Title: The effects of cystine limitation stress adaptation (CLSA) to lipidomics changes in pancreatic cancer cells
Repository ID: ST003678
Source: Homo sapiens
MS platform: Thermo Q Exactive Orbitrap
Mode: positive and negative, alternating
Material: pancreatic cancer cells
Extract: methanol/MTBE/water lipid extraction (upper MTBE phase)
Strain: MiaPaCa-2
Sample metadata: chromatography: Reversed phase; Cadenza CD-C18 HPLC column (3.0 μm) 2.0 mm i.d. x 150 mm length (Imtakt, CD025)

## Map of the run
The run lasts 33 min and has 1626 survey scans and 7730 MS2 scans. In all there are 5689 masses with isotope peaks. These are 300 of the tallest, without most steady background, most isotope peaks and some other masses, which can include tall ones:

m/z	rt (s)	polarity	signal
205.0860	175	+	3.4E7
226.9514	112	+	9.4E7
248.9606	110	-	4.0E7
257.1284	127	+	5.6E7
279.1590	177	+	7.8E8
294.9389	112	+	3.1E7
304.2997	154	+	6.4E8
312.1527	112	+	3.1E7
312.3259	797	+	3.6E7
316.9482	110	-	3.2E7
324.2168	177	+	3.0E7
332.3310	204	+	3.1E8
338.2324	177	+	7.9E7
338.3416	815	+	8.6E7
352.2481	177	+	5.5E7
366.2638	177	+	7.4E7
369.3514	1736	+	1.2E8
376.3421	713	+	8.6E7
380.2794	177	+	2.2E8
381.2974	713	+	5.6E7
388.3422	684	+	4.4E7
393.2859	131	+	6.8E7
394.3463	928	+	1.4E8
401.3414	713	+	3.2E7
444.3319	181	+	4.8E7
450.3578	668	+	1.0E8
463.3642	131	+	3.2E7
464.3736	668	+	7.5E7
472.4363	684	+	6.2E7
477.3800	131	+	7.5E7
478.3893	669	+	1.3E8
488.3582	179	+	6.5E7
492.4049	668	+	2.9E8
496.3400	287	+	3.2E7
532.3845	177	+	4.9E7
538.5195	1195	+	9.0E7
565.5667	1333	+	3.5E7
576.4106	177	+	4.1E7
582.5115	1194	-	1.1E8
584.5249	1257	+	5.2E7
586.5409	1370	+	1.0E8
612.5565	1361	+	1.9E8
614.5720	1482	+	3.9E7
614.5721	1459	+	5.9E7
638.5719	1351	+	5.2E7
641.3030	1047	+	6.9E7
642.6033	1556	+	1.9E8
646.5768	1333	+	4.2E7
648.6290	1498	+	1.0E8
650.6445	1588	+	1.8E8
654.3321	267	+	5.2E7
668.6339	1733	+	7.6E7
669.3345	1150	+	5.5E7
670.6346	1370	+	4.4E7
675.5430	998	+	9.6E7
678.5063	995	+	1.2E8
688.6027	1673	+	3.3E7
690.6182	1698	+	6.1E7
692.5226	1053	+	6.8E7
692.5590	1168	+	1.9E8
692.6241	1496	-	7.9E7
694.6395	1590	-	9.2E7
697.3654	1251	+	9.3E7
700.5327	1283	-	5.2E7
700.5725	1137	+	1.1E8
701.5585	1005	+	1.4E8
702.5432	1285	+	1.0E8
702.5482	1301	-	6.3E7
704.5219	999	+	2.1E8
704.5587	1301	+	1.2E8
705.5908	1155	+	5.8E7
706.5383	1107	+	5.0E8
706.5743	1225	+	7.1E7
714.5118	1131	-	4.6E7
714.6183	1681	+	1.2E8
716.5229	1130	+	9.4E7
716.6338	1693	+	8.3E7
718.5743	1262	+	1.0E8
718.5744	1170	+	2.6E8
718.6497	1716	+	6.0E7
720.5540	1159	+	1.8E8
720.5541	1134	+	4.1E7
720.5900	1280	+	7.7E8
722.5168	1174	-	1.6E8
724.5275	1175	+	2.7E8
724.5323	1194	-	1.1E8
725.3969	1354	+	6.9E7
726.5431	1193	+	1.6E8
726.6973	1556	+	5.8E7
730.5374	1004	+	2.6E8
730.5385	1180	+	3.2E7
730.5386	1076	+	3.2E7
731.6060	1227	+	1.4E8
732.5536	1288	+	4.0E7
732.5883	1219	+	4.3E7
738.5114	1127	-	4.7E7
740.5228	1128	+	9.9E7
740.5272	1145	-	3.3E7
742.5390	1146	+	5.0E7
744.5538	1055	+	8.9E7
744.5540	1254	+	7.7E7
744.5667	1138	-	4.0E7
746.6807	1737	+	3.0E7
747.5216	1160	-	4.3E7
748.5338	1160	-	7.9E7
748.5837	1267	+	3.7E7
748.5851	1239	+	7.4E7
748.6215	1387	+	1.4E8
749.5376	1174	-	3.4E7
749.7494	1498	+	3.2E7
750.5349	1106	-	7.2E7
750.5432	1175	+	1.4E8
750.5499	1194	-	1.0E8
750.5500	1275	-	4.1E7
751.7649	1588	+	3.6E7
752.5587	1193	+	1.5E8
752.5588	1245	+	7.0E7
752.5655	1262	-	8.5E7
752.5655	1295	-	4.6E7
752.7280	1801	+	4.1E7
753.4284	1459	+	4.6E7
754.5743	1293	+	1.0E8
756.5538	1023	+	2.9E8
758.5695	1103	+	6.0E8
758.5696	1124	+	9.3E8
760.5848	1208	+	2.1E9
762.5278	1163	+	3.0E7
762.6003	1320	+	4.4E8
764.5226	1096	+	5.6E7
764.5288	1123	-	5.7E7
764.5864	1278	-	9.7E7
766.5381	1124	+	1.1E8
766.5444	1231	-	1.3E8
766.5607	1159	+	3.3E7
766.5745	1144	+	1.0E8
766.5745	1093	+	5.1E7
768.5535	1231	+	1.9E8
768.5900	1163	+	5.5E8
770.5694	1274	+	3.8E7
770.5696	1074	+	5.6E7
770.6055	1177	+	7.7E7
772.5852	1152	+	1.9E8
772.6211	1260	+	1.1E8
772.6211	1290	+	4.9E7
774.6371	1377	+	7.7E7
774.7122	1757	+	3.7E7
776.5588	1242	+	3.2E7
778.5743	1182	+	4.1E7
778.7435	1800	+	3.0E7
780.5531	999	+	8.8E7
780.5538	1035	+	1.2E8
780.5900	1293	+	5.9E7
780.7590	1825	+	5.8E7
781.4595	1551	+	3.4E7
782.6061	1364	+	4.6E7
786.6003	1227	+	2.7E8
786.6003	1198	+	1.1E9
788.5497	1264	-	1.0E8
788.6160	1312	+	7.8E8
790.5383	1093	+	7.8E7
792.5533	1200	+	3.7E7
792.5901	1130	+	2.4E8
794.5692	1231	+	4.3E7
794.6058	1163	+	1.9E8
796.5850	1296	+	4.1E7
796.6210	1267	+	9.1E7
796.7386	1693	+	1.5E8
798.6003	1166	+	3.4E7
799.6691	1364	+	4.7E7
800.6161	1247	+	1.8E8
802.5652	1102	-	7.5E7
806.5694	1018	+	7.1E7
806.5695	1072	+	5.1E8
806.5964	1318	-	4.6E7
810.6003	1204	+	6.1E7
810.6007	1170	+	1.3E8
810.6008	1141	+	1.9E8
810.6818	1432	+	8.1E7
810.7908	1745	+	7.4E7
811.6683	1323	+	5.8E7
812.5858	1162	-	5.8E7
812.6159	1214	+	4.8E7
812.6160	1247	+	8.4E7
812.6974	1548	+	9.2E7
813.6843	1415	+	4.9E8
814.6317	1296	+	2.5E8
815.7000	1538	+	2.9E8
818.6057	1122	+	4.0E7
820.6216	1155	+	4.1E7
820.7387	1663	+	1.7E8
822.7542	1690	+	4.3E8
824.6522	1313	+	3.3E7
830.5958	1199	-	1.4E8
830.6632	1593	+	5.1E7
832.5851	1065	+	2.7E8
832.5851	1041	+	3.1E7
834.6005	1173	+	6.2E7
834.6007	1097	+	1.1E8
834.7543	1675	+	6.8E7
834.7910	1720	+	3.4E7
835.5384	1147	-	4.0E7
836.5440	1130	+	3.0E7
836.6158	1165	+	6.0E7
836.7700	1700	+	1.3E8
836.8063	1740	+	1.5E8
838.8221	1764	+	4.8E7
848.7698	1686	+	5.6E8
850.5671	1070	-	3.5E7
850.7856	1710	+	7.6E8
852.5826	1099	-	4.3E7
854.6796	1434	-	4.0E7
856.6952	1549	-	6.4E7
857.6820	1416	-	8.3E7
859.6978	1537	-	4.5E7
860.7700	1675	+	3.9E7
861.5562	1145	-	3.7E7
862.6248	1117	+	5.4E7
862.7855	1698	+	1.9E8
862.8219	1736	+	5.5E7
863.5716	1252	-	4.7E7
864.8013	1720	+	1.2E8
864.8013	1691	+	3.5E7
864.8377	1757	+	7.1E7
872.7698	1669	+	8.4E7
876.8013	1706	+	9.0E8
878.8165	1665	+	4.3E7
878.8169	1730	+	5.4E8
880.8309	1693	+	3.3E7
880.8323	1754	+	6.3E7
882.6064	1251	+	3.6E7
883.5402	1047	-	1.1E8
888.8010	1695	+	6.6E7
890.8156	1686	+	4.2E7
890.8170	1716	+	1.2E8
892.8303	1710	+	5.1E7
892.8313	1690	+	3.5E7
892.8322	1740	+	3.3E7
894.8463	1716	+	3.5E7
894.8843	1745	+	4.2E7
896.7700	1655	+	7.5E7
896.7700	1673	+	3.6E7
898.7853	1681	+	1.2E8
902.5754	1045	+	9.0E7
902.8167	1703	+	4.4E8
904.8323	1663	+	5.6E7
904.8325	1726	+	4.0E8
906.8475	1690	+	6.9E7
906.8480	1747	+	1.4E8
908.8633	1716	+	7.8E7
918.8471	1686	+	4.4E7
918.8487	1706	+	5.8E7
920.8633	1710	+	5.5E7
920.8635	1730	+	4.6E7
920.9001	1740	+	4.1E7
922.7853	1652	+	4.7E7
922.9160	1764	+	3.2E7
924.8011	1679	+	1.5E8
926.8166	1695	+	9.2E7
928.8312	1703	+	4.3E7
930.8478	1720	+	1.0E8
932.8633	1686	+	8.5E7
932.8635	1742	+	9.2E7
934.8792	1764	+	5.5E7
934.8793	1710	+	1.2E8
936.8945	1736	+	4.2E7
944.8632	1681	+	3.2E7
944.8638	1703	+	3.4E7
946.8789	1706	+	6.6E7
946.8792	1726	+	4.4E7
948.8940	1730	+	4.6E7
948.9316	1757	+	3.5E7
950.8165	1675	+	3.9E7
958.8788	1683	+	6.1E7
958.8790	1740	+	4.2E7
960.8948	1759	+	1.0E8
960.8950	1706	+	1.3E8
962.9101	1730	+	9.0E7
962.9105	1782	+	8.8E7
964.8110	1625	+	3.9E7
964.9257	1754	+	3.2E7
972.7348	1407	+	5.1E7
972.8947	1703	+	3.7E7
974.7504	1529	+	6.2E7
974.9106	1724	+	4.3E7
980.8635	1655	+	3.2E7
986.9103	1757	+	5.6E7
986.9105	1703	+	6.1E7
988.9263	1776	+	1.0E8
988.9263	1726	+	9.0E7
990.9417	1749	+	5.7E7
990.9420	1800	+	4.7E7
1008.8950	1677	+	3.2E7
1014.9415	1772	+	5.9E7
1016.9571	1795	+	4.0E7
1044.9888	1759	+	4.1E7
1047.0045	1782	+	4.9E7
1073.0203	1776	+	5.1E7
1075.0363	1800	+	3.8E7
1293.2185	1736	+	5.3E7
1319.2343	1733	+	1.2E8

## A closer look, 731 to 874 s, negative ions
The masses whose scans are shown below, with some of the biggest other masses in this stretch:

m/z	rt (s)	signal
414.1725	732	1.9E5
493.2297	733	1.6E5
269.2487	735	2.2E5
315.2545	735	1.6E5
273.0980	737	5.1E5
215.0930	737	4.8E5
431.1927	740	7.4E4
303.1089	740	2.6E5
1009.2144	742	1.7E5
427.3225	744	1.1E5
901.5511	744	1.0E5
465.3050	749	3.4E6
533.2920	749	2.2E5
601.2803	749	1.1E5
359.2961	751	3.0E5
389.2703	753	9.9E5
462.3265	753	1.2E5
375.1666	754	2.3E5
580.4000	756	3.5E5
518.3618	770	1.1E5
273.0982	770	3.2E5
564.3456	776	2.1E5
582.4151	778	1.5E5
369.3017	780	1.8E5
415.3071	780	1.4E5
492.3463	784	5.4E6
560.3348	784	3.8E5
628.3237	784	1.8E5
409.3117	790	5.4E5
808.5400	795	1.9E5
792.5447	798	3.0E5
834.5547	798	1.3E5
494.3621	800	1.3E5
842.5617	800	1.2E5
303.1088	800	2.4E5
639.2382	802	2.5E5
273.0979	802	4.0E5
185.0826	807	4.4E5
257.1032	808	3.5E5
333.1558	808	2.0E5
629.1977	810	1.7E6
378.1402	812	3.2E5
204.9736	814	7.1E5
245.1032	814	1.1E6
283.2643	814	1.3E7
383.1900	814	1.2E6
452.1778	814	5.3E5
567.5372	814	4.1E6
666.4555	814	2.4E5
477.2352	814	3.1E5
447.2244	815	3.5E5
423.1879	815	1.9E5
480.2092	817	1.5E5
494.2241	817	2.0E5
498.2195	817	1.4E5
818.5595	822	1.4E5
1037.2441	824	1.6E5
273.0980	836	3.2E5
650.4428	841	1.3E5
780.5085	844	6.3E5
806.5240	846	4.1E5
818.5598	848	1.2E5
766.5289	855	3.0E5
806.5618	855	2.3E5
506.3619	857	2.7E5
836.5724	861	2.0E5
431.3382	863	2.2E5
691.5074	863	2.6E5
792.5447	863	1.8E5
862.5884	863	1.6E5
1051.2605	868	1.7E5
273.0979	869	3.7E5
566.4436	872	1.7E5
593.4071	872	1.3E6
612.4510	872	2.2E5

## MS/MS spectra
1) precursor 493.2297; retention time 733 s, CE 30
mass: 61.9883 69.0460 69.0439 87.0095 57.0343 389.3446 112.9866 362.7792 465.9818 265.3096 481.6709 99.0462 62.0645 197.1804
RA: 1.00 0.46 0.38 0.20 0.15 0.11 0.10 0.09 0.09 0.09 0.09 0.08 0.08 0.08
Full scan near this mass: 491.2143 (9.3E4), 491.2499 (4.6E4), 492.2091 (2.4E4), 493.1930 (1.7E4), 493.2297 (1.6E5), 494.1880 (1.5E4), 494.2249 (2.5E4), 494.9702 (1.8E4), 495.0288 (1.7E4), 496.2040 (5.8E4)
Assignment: Small ions: 87.0095 C3H3O3-, 69.0460 C3H5N2-, 57.0343 C3H5O-. Formula: undetermined. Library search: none.

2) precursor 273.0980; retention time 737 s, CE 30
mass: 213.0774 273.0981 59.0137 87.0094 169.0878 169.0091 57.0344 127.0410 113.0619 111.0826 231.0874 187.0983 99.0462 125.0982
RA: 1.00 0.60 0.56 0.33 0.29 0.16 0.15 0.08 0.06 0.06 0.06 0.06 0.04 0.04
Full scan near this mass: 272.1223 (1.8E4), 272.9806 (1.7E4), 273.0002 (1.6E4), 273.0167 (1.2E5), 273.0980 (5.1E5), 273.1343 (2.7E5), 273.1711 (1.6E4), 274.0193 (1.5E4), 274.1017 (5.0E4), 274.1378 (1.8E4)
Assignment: Fragments: 213.0774 C10H13O5-, 169.0878 C9H13O3-, 87.0094 C3H3O3-, 59.0137 C2H3O2-. The ion is C12H17O7-. Estimated probability 0.99.

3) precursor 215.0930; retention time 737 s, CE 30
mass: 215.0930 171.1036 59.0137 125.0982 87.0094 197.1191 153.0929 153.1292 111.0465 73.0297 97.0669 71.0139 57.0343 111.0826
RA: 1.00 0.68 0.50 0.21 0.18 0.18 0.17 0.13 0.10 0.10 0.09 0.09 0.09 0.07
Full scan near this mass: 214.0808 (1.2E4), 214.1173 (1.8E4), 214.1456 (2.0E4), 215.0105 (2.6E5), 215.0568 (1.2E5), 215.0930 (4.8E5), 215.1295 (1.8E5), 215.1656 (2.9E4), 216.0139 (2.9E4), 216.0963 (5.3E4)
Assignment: Losses from the precursor: CO2 to 171.1036. Fragments: 171.1036 C9H15O3-, 125.0982 C8H13O-, 87.0094 C3H3O3-, 59.0137 C2H3O2-. Best ion formula, uncertain: C10H15O5-. Estimated probability 0.84. The spectrum may be mixed.

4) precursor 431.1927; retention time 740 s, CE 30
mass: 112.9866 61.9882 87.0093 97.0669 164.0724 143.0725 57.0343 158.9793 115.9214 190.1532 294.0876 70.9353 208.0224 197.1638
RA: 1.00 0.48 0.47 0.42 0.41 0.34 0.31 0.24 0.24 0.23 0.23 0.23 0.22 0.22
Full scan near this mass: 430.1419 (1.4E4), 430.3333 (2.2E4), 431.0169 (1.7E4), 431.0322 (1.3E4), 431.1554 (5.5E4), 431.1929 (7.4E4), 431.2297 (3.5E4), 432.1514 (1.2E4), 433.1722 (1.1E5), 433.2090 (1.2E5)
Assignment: Small ions: 87.0093 C3H3O3-, 57.0343 C3H5O-. Formula: undetermined. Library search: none. The spectrum may be mixed.

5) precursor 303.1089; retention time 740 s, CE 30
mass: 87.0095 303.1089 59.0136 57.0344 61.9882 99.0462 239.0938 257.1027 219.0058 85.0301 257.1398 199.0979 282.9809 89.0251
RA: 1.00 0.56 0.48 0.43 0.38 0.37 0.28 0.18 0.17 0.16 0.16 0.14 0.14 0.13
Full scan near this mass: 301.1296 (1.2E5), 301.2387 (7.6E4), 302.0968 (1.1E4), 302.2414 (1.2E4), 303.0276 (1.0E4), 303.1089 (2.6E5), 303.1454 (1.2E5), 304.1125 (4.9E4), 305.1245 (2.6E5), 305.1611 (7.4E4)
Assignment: Peaks explained: 87.0095 C3H3O3-, 59.0136 C2H3O2-. The ion is C13H19O8-. Estimated probability 0.91.

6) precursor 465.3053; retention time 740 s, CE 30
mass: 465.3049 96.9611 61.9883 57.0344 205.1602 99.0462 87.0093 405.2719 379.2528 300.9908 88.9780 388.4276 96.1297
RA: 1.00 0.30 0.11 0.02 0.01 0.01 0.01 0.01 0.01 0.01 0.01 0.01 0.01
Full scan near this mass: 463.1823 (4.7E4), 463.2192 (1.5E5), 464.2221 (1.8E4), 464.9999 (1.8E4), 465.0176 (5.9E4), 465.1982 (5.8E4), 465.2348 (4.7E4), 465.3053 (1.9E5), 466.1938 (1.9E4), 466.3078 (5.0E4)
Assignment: Assigned ions: 96.9611 HO4S-, 57.0344 C3H5O-. The ion is C27H45O4S-. Estimated probability 0.97. Likely class: Steroids and steroid derivatives.

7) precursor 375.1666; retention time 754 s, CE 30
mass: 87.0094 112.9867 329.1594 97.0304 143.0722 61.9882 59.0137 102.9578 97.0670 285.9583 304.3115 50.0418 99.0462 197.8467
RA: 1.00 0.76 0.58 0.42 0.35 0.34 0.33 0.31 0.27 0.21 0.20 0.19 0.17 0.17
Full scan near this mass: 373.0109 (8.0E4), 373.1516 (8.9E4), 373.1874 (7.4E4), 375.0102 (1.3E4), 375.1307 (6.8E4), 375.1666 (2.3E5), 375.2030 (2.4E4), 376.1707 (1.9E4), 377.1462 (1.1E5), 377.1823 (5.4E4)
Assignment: Small ions: 143.0722 C7H11O3-, 87.0094 C3H3O3-, 59.0137 C2H3O2-. Formula: undetermined. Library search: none.

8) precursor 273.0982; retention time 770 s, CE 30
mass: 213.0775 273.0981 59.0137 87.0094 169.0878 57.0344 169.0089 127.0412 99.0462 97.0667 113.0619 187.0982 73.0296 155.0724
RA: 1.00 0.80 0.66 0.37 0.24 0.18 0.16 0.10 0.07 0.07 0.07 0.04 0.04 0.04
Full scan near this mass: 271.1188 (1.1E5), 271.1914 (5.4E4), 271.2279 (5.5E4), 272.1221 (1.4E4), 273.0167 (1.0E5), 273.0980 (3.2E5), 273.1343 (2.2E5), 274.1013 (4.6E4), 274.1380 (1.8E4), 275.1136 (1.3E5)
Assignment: Fragments: 213.0775 C10H13O5-, 59.0137 C2H3O2-. The ion is C12H17O7-. Estimated probability 0.99.

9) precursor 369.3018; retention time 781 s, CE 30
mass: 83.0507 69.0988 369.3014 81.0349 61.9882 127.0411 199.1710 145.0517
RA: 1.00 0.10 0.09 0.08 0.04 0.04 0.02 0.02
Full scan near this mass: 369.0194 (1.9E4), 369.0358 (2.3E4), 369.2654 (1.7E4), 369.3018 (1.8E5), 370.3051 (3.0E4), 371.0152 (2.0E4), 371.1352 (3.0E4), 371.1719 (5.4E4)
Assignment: Fragments: 83.0507 C5H7O-, 81.0349 C5H5O-. [M-H]- of C22H42O4; probably Di(2-ethylhexyl) adipate, CCCCC(CC)COC(=O)CCCCC(=O)OCC(CC)CCCC or a near isomer. Estimated probability 0.71. Likely class: Fatty Acyls.
Possible structures for C22H42O4 [M-H]- (probability):
  37% Di(2-ethylhexyl) adipate, CCCCC(CC)COC(=O)CCCCC(=O)OCC(CC)CCCC
  8% 6-hexadecan-7-yloxy-6-oxohexanoic acid, CCCCCCCCCC(CCCCCC)OC(=O)CCCCC(=O)O
  4% 6-hexadecoxy-6-oxohexanoic acid, CCCCCCCCCCCCCCCCOC(=O)CCCCC(=O)O
  3% 6-hexadecan-2-yloxy-6-oxohexanoic acid, CCCCCCCCCCCCCCC(C)OC(=O)CCCCC(=O)O
  3% 6-(2-hexyldecoxy)-6-oxohexanoic acid, CCCCCCCCC(CCCCCC)COC(=O)CCCCC(=O)O
  45% not listed

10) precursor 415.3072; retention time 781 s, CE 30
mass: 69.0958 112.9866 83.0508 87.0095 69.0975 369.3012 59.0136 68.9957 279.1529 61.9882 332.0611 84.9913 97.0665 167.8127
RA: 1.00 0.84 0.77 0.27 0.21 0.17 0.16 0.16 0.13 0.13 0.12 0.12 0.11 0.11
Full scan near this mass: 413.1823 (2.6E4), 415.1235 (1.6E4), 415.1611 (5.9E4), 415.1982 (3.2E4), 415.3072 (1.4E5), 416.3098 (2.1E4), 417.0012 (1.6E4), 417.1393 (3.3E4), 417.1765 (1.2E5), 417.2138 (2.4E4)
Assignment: Appears at about the same time as scan 9, and the two masses fit one molecule, C22H42O4, as [M-H]- there and [M+HCOO]- here. So this ion is probably C23H43O6-.

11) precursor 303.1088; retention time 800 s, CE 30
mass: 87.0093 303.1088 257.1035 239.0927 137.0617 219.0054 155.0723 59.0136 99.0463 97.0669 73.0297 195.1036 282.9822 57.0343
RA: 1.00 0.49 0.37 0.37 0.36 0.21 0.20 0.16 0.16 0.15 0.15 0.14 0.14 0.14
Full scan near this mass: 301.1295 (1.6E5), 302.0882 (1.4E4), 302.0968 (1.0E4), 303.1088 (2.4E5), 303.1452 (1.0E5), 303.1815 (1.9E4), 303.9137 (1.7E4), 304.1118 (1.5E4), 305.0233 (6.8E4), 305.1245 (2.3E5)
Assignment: Assigned ions: 257.1035 C12H17O6-, 239.0927 C12H15O5-, 87.0093 C3H3O3-. The ion is C13H19O8-. Estimated probability 0.91.

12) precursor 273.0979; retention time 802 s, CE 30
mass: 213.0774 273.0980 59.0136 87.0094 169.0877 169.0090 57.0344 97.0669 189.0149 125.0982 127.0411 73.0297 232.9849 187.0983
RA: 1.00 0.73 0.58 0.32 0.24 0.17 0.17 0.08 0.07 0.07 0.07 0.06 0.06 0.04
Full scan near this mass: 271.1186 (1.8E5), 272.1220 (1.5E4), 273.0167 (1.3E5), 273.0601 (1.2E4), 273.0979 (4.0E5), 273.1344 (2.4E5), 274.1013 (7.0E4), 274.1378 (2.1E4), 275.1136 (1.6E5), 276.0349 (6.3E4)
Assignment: Assigned product ions: 213.0774 C10H13O5-, 169.0877 C9H13O3-, 97.0669 C6H9O-, 87.0094 C3H3O3-, 59.0136 C2H3O2-, 57.0344 C3H5O-. The ion is C12H17O7-. Estimated probability 0.99.

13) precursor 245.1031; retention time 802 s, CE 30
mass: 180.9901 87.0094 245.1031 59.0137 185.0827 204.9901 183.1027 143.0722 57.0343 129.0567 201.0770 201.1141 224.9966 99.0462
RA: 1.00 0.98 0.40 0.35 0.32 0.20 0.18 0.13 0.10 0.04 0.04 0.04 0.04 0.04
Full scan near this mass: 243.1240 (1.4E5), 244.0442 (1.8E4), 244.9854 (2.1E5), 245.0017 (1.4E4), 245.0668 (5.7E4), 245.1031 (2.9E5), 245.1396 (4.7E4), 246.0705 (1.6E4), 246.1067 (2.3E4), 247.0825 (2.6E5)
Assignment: Losses from the precursor: C2H4O2 to 185.0827. Assigned product ions: 87.0094 C3H3O3-, 59.0137 C2H3O2-. The ion is C11H17O6-. Estimated probability 1.00. The spectrum may be mixed.

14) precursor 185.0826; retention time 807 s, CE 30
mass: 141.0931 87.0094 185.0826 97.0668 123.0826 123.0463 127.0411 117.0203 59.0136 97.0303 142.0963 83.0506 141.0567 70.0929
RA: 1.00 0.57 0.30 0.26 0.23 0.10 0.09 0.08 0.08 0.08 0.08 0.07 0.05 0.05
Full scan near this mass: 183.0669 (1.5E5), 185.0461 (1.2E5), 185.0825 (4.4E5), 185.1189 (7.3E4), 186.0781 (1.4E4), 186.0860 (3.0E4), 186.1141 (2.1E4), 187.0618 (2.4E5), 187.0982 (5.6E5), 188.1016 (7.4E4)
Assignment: Peaks explained: 141.0931 C8H13O2-, 87.0094 C3H3O3-. The ion is C9H13O4-. Estimated probability 0.91.

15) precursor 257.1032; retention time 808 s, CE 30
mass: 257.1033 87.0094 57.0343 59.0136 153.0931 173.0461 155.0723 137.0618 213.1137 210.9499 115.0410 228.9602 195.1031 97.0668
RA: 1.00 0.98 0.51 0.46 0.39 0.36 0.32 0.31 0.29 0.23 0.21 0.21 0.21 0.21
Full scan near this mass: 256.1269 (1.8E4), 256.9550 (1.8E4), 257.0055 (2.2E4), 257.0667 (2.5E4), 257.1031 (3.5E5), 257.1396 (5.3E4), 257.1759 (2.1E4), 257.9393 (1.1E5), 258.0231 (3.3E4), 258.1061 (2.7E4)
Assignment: Losses from the precursor: CO2 to 213.1137. Best ion formula, uncertain: C12H17O6-. This ion alone may not settle the call. Estimated probability 0.86.

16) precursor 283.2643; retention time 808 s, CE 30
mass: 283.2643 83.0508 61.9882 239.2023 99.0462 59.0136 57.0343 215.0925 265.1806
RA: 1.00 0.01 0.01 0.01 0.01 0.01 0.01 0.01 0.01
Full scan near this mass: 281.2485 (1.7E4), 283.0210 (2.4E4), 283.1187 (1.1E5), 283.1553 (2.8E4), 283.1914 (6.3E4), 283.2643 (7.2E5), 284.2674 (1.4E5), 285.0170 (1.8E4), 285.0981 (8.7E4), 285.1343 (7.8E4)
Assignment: Fragment formulas: 239.2023 C15H27O2-, 99.0462 C5H7O2-, 83.0508 C5H7O-, 59.0136 C2H3O2-. The ion is C18H35O2-. Possibly formed in the source. Estimated probability 0.97.

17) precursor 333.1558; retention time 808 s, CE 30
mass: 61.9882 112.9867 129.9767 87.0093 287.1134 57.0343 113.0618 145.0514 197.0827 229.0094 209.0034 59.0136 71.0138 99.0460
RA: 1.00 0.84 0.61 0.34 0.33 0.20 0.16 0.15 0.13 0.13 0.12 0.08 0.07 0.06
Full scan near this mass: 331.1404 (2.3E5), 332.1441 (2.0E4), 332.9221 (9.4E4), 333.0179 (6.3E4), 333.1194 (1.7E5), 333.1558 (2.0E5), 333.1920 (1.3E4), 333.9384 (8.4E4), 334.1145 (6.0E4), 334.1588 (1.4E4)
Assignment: Losses from the precursor: C2H6O to 287.1134. Best ion formula, uncertain: C15H25O8-. The call may need more than this one scan. The spectrum may be mixed.

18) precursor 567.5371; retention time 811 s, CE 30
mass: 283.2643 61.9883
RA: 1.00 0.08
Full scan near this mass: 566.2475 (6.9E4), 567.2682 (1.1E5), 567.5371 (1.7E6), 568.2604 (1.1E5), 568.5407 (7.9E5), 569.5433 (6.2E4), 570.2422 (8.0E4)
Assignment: The ion is C36H71O4-. Estimated probability 0.95.

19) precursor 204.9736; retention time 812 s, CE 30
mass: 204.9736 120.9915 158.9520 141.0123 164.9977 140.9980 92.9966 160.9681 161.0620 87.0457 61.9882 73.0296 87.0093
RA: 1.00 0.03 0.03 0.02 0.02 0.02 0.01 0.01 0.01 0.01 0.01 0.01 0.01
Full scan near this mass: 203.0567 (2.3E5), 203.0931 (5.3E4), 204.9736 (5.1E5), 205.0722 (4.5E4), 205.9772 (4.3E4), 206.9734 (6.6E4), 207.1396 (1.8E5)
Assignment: Formula: undetermined. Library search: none.

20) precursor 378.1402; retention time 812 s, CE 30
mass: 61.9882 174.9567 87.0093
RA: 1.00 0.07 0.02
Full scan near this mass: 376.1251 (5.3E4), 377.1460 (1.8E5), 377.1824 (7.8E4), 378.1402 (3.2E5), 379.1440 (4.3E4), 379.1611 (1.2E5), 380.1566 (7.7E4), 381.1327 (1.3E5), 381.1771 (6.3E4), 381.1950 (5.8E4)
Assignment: Formula candidates: C15H24NO10-, score 0.87. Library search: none.

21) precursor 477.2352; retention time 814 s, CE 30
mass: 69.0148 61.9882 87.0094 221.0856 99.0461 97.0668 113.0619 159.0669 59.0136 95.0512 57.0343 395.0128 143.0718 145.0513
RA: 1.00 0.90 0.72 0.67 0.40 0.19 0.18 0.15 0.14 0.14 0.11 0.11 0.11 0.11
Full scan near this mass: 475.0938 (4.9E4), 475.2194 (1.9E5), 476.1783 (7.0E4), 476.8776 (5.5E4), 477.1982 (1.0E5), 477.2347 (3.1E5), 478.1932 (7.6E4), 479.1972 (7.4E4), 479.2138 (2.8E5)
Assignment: Small ions: 143.0718 C7H11O3-, 87.0094 C3H3O3-, 59.0136 C2H3O2-, 57.0343 C3H5O-. Formula: undetermined. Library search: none.

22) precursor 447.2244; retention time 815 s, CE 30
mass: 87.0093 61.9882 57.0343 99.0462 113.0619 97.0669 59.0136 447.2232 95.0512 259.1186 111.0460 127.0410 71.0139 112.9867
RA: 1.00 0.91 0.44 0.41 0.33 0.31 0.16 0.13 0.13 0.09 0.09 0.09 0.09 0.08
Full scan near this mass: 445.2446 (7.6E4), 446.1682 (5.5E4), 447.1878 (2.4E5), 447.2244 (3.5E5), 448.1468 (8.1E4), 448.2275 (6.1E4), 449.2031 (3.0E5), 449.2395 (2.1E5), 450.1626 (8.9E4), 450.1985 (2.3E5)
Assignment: Small ions: 111.0460 C6H7O2-, 87.0093 C3H3O3-, 71.0139 C3H3O2-, 59.0136 C2H3O2-, 57.0343 C3H5O-. Formula: undetermined. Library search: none.

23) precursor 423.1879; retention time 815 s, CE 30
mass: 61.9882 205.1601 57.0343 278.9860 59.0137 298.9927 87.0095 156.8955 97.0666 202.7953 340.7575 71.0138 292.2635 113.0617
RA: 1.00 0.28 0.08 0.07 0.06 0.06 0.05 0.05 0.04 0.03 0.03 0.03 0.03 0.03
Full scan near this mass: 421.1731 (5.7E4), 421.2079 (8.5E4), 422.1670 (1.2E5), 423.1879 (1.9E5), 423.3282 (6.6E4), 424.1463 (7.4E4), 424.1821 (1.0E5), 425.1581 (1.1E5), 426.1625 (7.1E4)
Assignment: Small ions: 87.0095 C3H3O3-, 59.0137 C2H3O2-, 57.0343 C3H5O-. Formula candidates: C19H27N4O7-, score 0.22. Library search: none.

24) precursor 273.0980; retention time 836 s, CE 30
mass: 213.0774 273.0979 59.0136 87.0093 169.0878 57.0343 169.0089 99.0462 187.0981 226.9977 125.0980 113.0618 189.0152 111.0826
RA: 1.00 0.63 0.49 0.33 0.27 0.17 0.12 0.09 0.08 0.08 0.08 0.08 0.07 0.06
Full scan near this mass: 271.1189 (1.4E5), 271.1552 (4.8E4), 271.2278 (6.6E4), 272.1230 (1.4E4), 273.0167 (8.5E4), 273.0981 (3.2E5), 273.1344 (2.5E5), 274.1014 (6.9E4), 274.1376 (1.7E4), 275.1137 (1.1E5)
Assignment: Assigned product ions: 213.0774 C10H13O5-, 169.0878 C9H13O3-, 99.0462 C5H7O2-, 87.0093 C3H3O3-, 59.0136 C2H3O2-, 57.0343 C3H5O-. The ion is C12H17O7-. Estimated probability 0.99.

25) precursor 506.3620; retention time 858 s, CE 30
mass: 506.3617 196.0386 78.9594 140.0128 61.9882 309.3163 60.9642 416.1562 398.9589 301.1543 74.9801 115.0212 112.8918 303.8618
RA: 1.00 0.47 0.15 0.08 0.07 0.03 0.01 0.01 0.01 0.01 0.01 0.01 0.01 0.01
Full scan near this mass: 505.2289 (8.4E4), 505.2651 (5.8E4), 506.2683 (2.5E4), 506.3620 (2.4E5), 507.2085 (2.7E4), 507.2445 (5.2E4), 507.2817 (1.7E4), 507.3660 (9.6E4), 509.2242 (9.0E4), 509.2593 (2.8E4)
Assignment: The ion is C26H53NO6P-. Estimated probability 0.96.

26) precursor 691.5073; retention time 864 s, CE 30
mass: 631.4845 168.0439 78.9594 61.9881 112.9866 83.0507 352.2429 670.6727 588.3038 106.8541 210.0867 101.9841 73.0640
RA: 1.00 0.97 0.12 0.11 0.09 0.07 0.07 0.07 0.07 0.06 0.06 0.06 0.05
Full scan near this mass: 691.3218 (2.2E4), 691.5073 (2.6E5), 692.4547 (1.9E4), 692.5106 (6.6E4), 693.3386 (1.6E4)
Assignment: Assigned product ions: 631.4845 C34H68N2O6P-, 168.0439 C4H11NO4P-, 101.9841 C2NO4-, 83.0507 C5H7O-, 78.9594 O3P-. The ion is C36H72N2O8P-. Estimated probability 0.99. Likely class: Sphingolipids.

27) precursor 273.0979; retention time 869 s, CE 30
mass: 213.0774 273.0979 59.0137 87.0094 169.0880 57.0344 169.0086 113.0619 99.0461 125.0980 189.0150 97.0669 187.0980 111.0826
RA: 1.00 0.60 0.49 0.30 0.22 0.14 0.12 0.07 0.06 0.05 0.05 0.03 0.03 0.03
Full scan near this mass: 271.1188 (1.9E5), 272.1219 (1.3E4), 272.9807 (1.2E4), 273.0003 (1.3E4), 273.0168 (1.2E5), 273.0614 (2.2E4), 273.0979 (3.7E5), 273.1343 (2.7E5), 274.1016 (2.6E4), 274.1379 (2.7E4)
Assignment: Fragments: 213.0774 C10H13O5-, 87.0094 C3H3O3-, 59.0137 C2H3O2-. The ion is C12H17O7-. Estimated probability 0.99.

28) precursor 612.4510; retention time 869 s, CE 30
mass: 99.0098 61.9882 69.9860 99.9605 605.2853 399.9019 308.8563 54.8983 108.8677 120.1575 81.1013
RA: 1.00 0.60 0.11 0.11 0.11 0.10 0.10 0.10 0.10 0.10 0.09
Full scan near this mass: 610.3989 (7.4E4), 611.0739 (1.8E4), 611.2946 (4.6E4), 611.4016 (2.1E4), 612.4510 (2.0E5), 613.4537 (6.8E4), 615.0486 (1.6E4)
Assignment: Formula candidates: C31H68NO6P2-, score 0.12. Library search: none.

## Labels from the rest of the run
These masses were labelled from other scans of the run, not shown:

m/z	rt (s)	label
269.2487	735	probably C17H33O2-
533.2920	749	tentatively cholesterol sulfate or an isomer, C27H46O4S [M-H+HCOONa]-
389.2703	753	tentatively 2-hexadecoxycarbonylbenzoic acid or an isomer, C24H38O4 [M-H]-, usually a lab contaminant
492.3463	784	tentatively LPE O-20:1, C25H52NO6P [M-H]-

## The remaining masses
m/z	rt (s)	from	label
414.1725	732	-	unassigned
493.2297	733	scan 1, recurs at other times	unassigned (perhaps background, or a peak's tail)
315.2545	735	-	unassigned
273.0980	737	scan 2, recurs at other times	C12H17O7- (perhaps background, or a peak's tail)
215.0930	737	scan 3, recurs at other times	tentatively C10H15O5- (the spectrum may be mixed) (perhaps background, or a peak's tail)
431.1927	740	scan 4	unassigned
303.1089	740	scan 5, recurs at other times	C13H19O8- (perhaps background, or a peak's tail)
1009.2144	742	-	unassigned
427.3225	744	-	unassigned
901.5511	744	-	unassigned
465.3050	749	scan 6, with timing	probably [M-H]- of the molecule that gives 533.2920 (tentatively cholesterol sulfate or an isomer)
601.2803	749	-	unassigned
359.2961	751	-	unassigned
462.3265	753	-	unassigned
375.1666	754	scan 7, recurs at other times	unassigned (perhaps background, or a peak's tail)
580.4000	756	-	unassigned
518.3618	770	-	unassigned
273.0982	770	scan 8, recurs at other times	C12H17O7- (perhaps background, or a peak's tail)
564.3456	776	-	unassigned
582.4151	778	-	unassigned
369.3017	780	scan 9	likely Di(2-ethylhexyl) adipate or an isomer, C22H42O4 [M-H]-, usually a lab contaminant
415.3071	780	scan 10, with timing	probably [M+HCOO]- of the molecule that gives 369.3017 (likely Di(2-ethylhexyl) adipate or an isomer), usually a lab contaminant
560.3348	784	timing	probably [M-H+HCOONa]- of the molecule that gives 492.3463 (tentatively LPE O-20:1)
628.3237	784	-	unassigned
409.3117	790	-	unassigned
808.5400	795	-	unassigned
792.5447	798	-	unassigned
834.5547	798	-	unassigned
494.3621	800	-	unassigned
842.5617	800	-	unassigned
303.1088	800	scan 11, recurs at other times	C13H19O8- (perhaps background, or a peak's tail)
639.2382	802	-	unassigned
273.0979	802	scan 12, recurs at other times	C12H17O7- (perhaps background, or a peak's tail)
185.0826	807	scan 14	C9H13O4-
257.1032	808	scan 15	tentatively C12H17O6-
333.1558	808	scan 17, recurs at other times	tentatively C15H25O8- (the spectrum may be mixed) (perhaps background, or a peak's tail)
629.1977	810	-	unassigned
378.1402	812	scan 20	unassigned
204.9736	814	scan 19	unassigned
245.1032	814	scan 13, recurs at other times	C11H17O6- (the spectrum may be mixed) (perhaps background, or a peak's tail)
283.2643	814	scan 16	C18H35O2-
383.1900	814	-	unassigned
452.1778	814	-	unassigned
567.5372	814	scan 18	C36H71O4-
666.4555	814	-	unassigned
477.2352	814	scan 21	unassigned
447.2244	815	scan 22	unassigned
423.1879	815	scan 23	unassigned
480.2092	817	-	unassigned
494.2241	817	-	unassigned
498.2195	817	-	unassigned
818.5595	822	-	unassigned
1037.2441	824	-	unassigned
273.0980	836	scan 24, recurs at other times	C12H17O7- (perhaps background, or a peak's tail)
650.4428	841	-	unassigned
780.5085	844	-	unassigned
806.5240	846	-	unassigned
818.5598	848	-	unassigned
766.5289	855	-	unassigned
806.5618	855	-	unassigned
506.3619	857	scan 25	C26H53NO6P-
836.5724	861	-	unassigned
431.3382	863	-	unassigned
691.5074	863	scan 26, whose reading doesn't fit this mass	unassigned
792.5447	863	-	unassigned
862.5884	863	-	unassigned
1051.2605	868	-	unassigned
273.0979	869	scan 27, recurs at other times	C12H17O7- (perhaps background, or a peak's tail)
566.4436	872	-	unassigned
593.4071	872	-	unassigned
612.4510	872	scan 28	unassigned

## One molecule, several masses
- At 749 s, 2 masses probably come from one molecule, tentatively cholesterol sulfate or an isomer (C27H46O4S): 533.2920 [M-H+HCOONa]- and 465.3050 [M-H]-.
- At 780 s, 2 masses probably come from one molecule, likely Di(2-ethylhexyl) adipate or an isomer (C22H42O4), usually a lab contaminant: 369.3017 [M-H]- and 415.3071 [M+HCOO]-.
- At 784 s, 2 masses probably come from one molecule, tentatively LPE O-20:1 (C25H52NO6P): 492.3463 [M-H]- and 560.3348 [M-H+HCOONa]-.